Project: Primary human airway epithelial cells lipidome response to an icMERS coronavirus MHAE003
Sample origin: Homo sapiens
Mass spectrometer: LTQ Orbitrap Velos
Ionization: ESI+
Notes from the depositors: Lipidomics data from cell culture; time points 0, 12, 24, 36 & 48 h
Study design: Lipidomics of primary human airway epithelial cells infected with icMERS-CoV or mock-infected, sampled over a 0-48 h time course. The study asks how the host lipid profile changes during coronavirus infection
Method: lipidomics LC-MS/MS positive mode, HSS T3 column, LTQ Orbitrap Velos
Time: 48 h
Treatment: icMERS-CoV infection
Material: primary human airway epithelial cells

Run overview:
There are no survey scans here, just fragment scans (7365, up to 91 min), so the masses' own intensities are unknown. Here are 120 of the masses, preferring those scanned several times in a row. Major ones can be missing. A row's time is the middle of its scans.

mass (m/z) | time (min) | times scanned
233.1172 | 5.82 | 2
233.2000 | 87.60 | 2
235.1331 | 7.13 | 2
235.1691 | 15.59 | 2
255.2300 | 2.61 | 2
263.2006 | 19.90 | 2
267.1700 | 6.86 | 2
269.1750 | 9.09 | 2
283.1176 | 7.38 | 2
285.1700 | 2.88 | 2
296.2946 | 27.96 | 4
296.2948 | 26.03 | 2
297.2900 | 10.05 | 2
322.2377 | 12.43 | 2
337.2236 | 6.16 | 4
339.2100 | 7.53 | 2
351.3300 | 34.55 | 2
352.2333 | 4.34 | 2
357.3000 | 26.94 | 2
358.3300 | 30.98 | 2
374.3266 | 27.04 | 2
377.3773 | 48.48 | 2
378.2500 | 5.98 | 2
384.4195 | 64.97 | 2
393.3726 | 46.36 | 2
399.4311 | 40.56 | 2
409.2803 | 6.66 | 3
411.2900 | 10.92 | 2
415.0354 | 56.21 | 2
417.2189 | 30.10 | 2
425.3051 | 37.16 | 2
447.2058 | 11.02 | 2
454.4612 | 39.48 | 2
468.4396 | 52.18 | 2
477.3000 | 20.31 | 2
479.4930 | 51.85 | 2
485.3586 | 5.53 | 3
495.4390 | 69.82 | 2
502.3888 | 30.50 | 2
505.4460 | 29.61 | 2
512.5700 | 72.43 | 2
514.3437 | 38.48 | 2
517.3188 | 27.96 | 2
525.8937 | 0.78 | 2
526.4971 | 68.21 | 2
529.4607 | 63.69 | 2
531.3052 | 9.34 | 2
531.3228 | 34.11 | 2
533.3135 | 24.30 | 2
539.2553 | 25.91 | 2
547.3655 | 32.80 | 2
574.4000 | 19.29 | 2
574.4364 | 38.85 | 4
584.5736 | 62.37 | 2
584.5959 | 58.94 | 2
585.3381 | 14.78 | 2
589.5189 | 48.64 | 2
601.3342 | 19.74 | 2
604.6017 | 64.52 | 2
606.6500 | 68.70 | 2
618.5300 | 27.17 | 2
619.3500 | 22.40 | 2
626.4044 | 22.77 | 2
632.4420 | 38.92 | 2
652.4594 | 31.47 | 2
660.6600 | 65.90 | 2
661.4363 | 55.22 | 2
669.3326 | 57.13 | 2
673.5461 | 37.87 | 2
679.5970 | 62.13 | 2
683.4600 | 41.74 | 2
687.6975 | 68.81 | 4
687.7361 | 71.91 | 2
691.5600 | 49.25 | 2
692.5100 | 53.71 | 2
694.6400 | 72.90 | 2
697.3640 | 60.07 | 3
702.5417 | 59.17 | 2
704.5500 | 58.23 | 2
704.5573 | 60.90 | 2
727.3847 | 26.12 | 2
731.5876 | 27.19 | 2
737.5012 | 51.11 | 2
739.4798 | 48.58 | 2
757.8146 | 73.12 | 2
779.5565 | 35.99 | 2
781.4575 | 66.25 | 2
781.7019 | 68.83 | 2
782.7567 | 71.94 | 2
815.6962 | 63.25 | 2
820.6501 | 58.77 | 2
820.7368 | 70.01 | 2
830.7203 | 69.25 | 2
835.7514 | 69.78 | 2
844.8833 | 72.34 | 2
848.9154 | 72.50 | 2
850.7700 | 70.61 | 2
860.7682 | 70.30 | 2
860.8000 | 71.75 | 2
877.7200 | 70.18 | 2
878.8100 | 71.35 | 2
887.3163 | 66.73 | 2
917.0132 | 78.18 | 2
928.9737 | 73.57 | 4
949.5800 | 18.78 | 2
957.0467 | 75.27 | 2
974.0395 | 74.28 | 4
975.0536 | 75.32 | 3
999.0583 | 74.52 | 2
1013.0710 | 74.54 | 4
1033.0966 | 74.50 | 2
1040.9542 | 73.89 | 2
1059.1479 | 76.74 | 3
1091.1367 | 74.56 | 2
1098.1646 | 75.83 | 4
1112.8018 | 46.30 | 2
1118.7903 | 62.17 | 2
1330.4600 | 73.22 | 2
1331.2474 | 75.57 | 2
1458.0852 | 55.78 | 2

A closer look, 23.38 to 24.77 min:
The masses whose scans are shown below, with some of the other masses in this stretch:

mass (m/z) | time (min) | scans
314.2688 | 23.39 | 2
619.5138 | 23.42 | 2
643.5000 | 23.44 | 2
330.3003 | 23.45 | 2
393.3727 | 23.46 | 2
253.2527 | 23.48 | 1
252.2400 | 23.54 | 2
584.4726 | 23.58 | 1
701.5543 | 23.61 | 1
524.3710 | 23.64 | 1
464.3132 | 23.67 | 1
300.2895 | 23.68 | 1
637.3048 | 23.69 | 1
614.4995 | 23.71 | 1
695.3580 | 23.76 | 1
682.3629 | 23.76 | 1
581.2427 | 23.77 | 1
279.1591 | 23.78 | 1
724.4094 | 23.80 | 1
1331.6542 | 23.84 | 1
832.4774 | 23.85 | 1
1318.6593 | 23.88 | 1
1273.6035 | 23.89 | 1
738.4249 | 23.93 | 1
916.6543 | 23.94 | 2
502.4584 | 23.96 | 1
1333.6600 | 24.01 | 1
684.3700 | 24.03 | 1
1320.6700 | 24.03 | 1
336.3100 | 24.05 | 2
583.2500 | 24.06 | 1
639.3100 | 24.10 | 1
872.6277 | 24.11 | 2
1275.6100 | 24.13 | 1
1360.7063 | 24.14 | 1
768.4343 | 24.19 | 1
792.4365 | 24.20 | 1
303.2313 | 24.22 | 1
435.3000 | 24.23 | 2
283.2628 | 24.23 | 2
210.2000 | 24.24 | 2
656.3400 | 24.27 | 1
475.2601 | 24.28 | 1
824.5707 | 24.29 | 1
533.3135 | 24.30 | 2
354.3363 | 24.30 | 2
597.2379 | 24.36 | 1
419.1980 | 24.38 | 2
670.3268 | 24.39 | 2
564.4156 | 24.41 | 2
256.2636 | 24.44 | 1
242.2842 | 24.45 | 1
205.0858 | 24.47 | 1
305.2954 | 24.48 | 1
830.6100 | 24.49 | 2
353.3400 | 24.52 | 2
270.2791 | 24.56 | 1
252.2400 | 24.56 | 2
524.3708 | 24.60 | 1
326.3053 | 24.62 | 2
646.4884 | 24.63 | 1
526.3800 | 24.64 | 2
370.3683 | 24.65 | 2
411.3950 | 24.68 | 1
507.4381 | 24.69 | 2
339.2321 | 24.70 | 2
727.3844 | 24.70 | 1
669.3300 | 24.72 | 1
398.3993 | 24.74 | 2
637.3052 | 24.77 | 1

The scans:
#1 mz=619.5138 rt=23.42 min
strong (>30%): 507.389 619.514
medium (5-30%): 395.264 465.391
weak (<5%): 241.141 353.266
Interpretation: Reads as inorganic or metal-containing ion. A better scan would help confirm this. Estimated probability 0.78.

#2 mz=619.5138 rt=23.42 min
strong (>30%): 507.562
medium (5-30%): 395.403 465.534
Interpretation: Reads as inorganic or metal-containing ion. A better scan would help confirm this. Estimated probability 0.78.

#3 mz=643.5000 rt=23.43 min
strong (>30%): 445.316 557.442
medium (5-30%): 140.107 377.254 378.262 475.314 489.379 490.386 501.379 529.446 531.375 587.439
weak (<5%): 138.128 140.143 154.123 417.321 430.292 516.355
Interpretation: Reads as inorganic or metal-containing ion. A better scan would help confirm this. Estimated probability 0.78.

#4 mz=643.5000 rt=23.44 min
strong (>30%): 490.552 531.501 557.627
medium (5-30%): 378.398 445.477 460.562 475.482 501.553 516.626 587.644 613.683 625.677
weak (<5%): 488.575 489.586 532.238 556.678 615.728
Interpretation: Reads as inorganic or metal-containing ion. A better scan would help confirm this. Estimated probability 0.78.

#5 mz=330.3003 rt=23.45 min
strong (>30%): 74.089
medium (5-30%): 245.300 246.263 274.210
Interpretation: The ion is C19H40NO3+. A better scan would help confirm this. Much of the strong signal is not assigned to this ion.

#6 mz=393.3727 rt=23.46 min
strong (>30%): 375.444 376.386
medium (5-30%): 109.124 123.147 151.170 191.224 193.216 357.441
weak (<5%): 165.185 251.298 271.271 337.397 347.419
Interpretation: Ion formula probably C26H49O2+. A better scan would help confirm this. Much of the strong signal is not assigned to this ion.

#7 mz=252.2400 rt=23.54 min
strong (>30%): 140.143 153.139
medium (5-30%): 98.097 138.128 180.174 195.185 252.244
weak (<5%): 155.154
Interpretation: Unassigned.

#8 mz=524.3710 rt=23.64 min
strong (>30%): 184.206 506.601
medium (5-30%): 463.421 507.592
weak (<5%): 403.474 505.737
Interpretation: Ion formula probably C26H55NO7P+. Much of the strong signal is not assigned to this ion.

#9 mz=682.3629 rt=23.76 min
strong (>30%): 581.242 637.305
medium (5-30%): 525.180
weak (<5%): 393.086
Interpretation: Precursor loses C2H7N to 637.305. Tentative formulas, best first: C31H56NO15+, score 0.39.

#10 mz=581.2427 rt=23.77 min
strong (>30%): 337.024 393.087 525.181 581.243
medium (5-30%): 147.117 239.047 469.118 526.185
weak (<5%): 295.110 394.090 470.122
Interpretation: Precursor loses C4H8 to 525.181. Small ions: 147.117 C11H15+.

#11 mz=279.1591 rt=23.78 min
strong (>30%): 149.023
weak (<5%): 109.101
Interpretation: Tentatively Dibutyl phthalate, CCCCOC(=O)c1ccccc1C(=O)OCCCC or a related isomer (C16H22O4, [M+H]+). Estimated probability 0.51.
Annotated peaks: m/z 149.023 C8H5O3+

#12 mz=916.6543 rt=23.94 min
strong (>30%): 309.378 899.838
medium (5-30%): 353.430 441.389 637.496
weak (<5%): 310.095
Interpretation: Ion formula probably C46H94NO16+. A better scan would help confirm this. Much of the strong signal is not assigned to this ion.

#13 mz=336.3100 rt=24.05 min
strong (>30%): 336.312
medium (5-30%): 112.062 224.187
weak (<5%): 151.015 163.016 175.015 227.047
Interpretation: Tentatively CC(C)(C)CC(C)(C)Nc1ncnc(NC(C)(C)CC(C)(C)C)n1 (C19H37N5, [M+H]+). Estimated probability 0.51. Likely class: Triazines.
Possible structures for C19H37N5 [M+H]+ (probability): CC(C)(C)CC(C)(C)Nc1ncnc(NC(C)(C)CC(C)(C)C)n1 0.51; 2-N,4-N-bis(2-ethylhexyl)-1,3,5-triazine-2,4-diamine, CCCCC(CC)CNc1ncnc(NCC(CC)CCCC)n1 0.06; CCC(C)(C)C(C)(C)Nc1ncnc(NC(C)(C)C(C)(C)CC)n1 0.03; none of these 0.40
Annotated peaks: m/z 336.312 precursor; m/z 224.187 C11H22N5+

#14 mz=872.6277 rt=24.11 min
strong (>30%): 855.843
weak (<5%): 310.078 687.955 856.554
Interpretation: The ion is C44H90NO15+. A better scan would help confirm this. Much of the strong signal is not assigned to this ion.

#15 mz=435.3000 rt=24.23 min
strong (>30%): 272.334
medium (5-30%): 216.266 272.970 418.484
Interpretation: Ion formula probably C28H39N2O2+. Much of the strong signal is not assigned to this ion.

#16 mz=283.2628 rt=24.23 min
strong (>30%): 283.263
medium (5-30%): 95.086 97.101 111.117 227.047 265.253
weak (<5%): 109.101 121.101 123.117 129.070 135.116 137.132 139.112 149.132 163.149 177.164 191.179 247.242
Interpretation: C18H35O2+; most likely C18H34O2 as [M+H]+. No structure assigned. Estimated probability 0.74.
Annotated peaks: m/z 283.263 precursor; m/z 265.253 C18H33O+ (H2O lost); m/z 247.242 C18H31+ (2 H2O lost); m/z 149.132 C11H17+; m/z 139.112 C9H15O+; m/z 137.132 C10H17+; m/z 135.116 C10H15+; m/z 123.117 C9H15+; m/z 121.101 C9H13+; m/z 111.117 C8H15+; m/z 109.101 C8H13+; m/z 97.101 C7H13+; m/z 95.086 C7H11+

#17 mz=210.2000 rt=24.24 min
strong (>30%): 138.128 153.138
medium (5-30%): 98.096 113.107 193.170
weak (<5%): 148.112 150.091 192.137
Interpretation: Not annotated.

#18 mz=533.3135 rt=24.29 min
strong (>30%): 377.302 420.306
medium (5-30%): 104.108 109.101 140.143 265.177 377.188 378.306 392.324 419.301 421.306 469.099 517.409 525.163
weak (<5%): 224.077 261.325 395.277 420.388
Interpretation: Small ions: 140.143 C9H18N+, 109.101 C8H13+, 104.108 C5H14NO+.

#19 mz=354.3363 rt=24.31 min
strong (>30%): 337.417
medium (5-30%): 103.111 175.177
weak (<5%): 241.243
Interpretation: Ion formula probably C22H44NO2+. Much of the strong signal is not assigned to this ion.

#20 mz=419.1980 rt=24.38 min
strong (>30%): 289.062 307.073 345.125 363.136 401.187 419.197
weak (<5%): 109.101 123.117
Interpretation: Ion formula probably C23H32O5P+. Estimated probability 0.68.
Annotated peaks: m/z 419.197 precursor; m/z 401.187 C23H30O4P+ (H2O lost); m/z 363.136 C19H24O5P+ (C4H8 lost); m/z 345.125 C19H22O4P+ (C4H10O lost); m/z 307.073 C15H16O5P+; m/z 289.062 C15H14O4P+

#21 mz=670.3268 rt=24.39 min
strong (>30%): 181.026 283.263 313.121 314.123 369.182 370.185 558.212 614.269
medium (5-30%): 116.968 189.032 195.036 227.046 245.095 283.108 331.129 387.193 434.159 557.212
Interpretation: Precursor loses C4H8 to 614.269.

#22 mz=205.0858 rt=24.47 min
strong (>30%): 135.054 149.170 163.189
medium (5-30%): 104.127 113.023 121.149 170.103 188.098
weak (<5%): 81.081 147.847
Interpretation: The ion is C12H13O3+. A better scan would help confirm this. Much of the strong signal is not assigned to this ion.

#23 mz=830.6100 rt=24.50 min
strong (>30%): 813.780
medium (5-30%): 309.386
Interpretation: Ion formula probably C42H86NO14+. The selected precursor is its M+2 isotope peak.

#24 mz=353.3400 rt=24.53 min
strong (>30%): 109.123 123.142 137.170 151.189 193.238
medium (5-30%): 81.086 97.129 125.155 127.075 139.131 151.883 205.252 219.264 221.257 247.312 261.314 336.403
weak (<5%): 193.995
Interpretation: The ion is C23H45O2+. A better scan would help confirm this. Much of the strong signal is not assigned to this ion.

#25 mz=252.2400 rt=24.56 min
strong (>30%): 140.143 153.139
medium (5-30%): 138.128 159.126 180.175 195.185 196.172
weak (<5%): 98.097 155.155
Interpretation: C15H30N3+; most likely C15H29N3 as [M+H]+. No structure assigned. Estimated probability 0.75.
Annotated peaks: m/z 195.185 C12H23N2+ (C3H7N lost); m/z 180.175 C12H22N+ (C3H8N2 lost); m/z 153.139 C9H17N2+ (C6H13N lost); m/z 140.143 C9H18N+; m/z 138.128 C9H16N+

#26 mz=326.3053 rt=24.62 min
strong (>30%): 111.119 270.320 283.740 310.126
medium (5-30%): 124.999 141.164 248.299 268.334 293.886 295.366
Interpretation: Ion formula probably C20H40NO2+. Much of the strong signal is not assigned to this ion.

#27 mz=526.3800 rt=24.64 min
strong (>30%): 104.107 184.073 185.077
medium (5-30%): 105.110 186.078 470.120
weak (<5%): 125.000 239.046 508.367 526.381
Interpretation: Ion formula probably C26H55NO7P+. The selected precursor is its M+2 isotope peak. Estimated probability 0.82.

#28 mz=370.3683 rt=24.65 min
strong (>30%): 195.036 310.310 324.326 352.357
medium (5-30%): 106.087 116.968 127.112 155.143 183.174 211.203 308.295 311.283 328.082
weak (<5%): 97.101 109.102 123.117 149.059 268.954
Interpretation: Ion formula probably C23H48NO2+. Estimated probability 0.68.
Annotated peaks: m/z 352.357 C23H46NO+ (H2O lost); m/z 324.326 C21H42NO+ (C2H6O lost); m/z 310.310 C20H40NO+ (C3H8O lost); m/z 308.295 C20H38NO+; m/z 183.174 C12H23O+; m/z 155.143 C10H19O+; m/z 127.112 C8H15O+; m/z 109.102 C8H13+; m/z 106.087 C4H12NO2+; m/z 97.101 C7H13+

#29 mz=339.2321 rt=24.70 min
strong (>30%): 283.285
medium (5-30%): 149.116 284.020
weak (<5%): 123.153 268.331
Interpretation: The ion is C23H31O2+. A better scan would help confirm this. Much of the strong signal is not assigned to this ion.

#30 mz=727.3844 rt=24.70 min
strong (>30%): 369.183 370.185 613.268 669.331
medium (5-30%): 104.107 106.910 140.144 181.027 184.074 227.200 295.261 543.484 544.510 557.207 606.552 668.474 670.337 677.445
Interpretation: Small ions: 140.144 C9H18N+, 104.107 C5H14NO+.

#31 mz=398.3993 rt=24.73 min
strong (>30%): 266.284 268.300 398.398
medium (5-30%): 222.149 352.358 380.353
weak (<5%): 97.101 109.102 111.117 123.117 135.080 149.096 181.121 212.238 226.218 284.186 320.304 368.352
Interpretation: Ion formula probably C25H52NO2+. A better scan would help confirm this. Estimated probability 0.68.
Annotated peaks: m/z 398.398 precursor; m/z 352.358 C23H46NO+ (C2H6O lost); m/z 268.300 C18H38N+; m/z 266.284 C18H36N+; m/z 109.102 C8H13+; m/z 97.101 C7H13+

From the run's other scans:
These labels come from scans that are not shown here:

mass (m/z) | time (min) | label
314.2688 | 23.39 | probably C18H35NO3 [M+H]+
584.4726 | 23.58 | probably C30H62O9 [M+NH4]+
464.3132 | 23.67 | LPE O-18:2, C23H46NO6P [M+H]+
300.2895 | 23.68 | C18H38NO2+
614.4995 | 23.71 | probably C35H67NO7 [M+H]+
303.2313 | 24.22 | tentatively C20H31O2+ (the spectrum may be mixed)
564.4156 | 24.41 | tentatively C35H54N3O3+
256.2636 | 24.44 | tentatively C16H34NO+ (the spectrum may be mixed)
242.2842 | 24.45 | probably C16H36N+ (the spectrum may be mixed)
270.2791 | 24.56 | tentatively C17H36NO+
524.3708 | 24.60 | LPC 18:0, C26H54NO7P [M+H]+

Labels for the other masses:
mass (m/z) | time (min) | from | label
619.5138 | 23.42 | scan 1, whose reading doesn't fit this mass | not assigned
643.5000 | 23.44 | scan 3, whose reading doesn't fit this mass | not assigned
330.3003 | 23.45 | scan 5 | probably C19H40NO3+ (the spectrum may be mixed)
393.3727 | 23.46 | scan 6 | tentatively C26H49O2+ (the spectrum may be mixed)
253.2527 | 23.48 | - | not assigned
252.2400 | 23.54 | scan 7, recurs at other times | not assigned (perhaps background, or a peak's tail)
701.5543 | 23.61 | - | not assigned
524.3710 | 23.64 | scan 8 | tentatively C26H55NO7P+ (the spectrum may be mixed)
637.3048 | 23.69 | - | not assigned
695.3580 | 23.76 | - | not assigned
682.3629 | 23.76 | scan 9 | not assigned
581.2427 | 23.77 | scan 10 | not assigned
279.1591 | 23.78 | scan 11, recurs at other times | tentatively Dibutyl phthalate or an isomer, C16H22O4 [M+H]+, usually a lab contaminant (perhaps background, or a peak's tail)
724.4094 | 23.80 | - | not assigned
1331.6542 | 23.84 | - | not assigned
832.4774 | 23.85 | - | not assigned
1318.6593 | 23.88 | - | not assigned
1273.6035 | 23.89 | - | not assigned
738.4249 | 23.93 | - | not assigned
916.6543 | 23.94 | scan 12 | tentatively C46H94NO16+ (the spectrum may be mixed)
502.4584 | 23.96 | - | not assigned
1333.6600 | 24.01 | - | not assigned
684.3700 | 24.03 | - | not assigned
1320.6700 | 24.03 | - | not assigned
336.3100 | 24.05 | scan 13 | tentatively CC(C)(C)CC(C)(C)Nc1ncnc(NC(C)(C)CC(C)(C)C)n1, C19H37N5 [M+H]+, usually a lab contaminant
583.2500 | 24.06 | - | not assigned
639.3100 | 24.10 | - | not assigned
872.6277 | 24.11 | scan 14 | probably C44H90NO15+ (the spectrum may be mixed)
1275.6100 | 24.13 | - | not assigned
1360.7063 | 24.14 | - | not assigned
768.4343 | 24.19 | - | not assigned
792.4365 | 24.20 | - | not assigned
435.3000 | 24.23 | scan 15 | tentatively C28H39N2O2+ (the spectrum may be mixed)
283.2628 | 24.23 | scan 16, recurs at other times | probably C18H34O2 [M+H]+ (perhaps background, or a peak's tail)
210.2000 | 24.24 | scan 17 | not assigned
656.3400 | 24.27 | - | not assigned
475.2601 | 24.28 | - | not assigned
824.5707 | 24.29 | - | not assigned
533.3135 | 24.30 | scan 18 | not assigned
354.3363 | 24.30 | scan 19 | tentatively C22H44NO2+ (the spectrum may be mixed)
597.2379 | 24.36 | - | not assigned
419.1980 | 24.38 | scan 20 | tentatively C23H32O5P+
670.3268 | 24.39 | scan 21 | not assigned
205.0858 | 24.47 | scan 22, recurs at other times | probably C12H13O3+ (the spectrum may be mixed) (perhaps background, or a peak's tail)
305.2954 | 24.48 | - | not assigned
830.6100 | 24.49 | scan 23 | perhaps an isotope peak of C42H86NO14+
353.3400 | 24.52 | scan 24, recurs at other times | probably C23H45O2+ (the spectrum may be mixed) (perhaps background, or a peak's tail)
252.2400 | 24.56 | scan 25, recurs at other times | probably C15H29N3 [M+H]+ (perhaps background, or a peak's tail)
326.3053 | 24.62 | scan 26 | tentatively C20H40NO2+ (the spectrum may be mixed)
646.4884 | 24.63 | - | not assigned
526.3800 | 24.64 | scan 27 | perhaps an isotope peak of C26H55NO7P+
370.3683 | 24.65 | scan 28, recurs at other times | tentatively C23H48NO2+ (perhaps background, or a peak's tail)
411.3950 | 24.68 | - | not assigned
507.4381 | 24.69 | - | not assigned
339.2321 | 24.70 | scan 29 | probably C23H31O2+ (the spectrum may be mixed)
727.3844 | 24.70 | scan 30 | not assigned
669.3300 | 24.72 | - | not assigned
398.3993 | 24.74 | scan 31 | tentatively C25H52NO2+
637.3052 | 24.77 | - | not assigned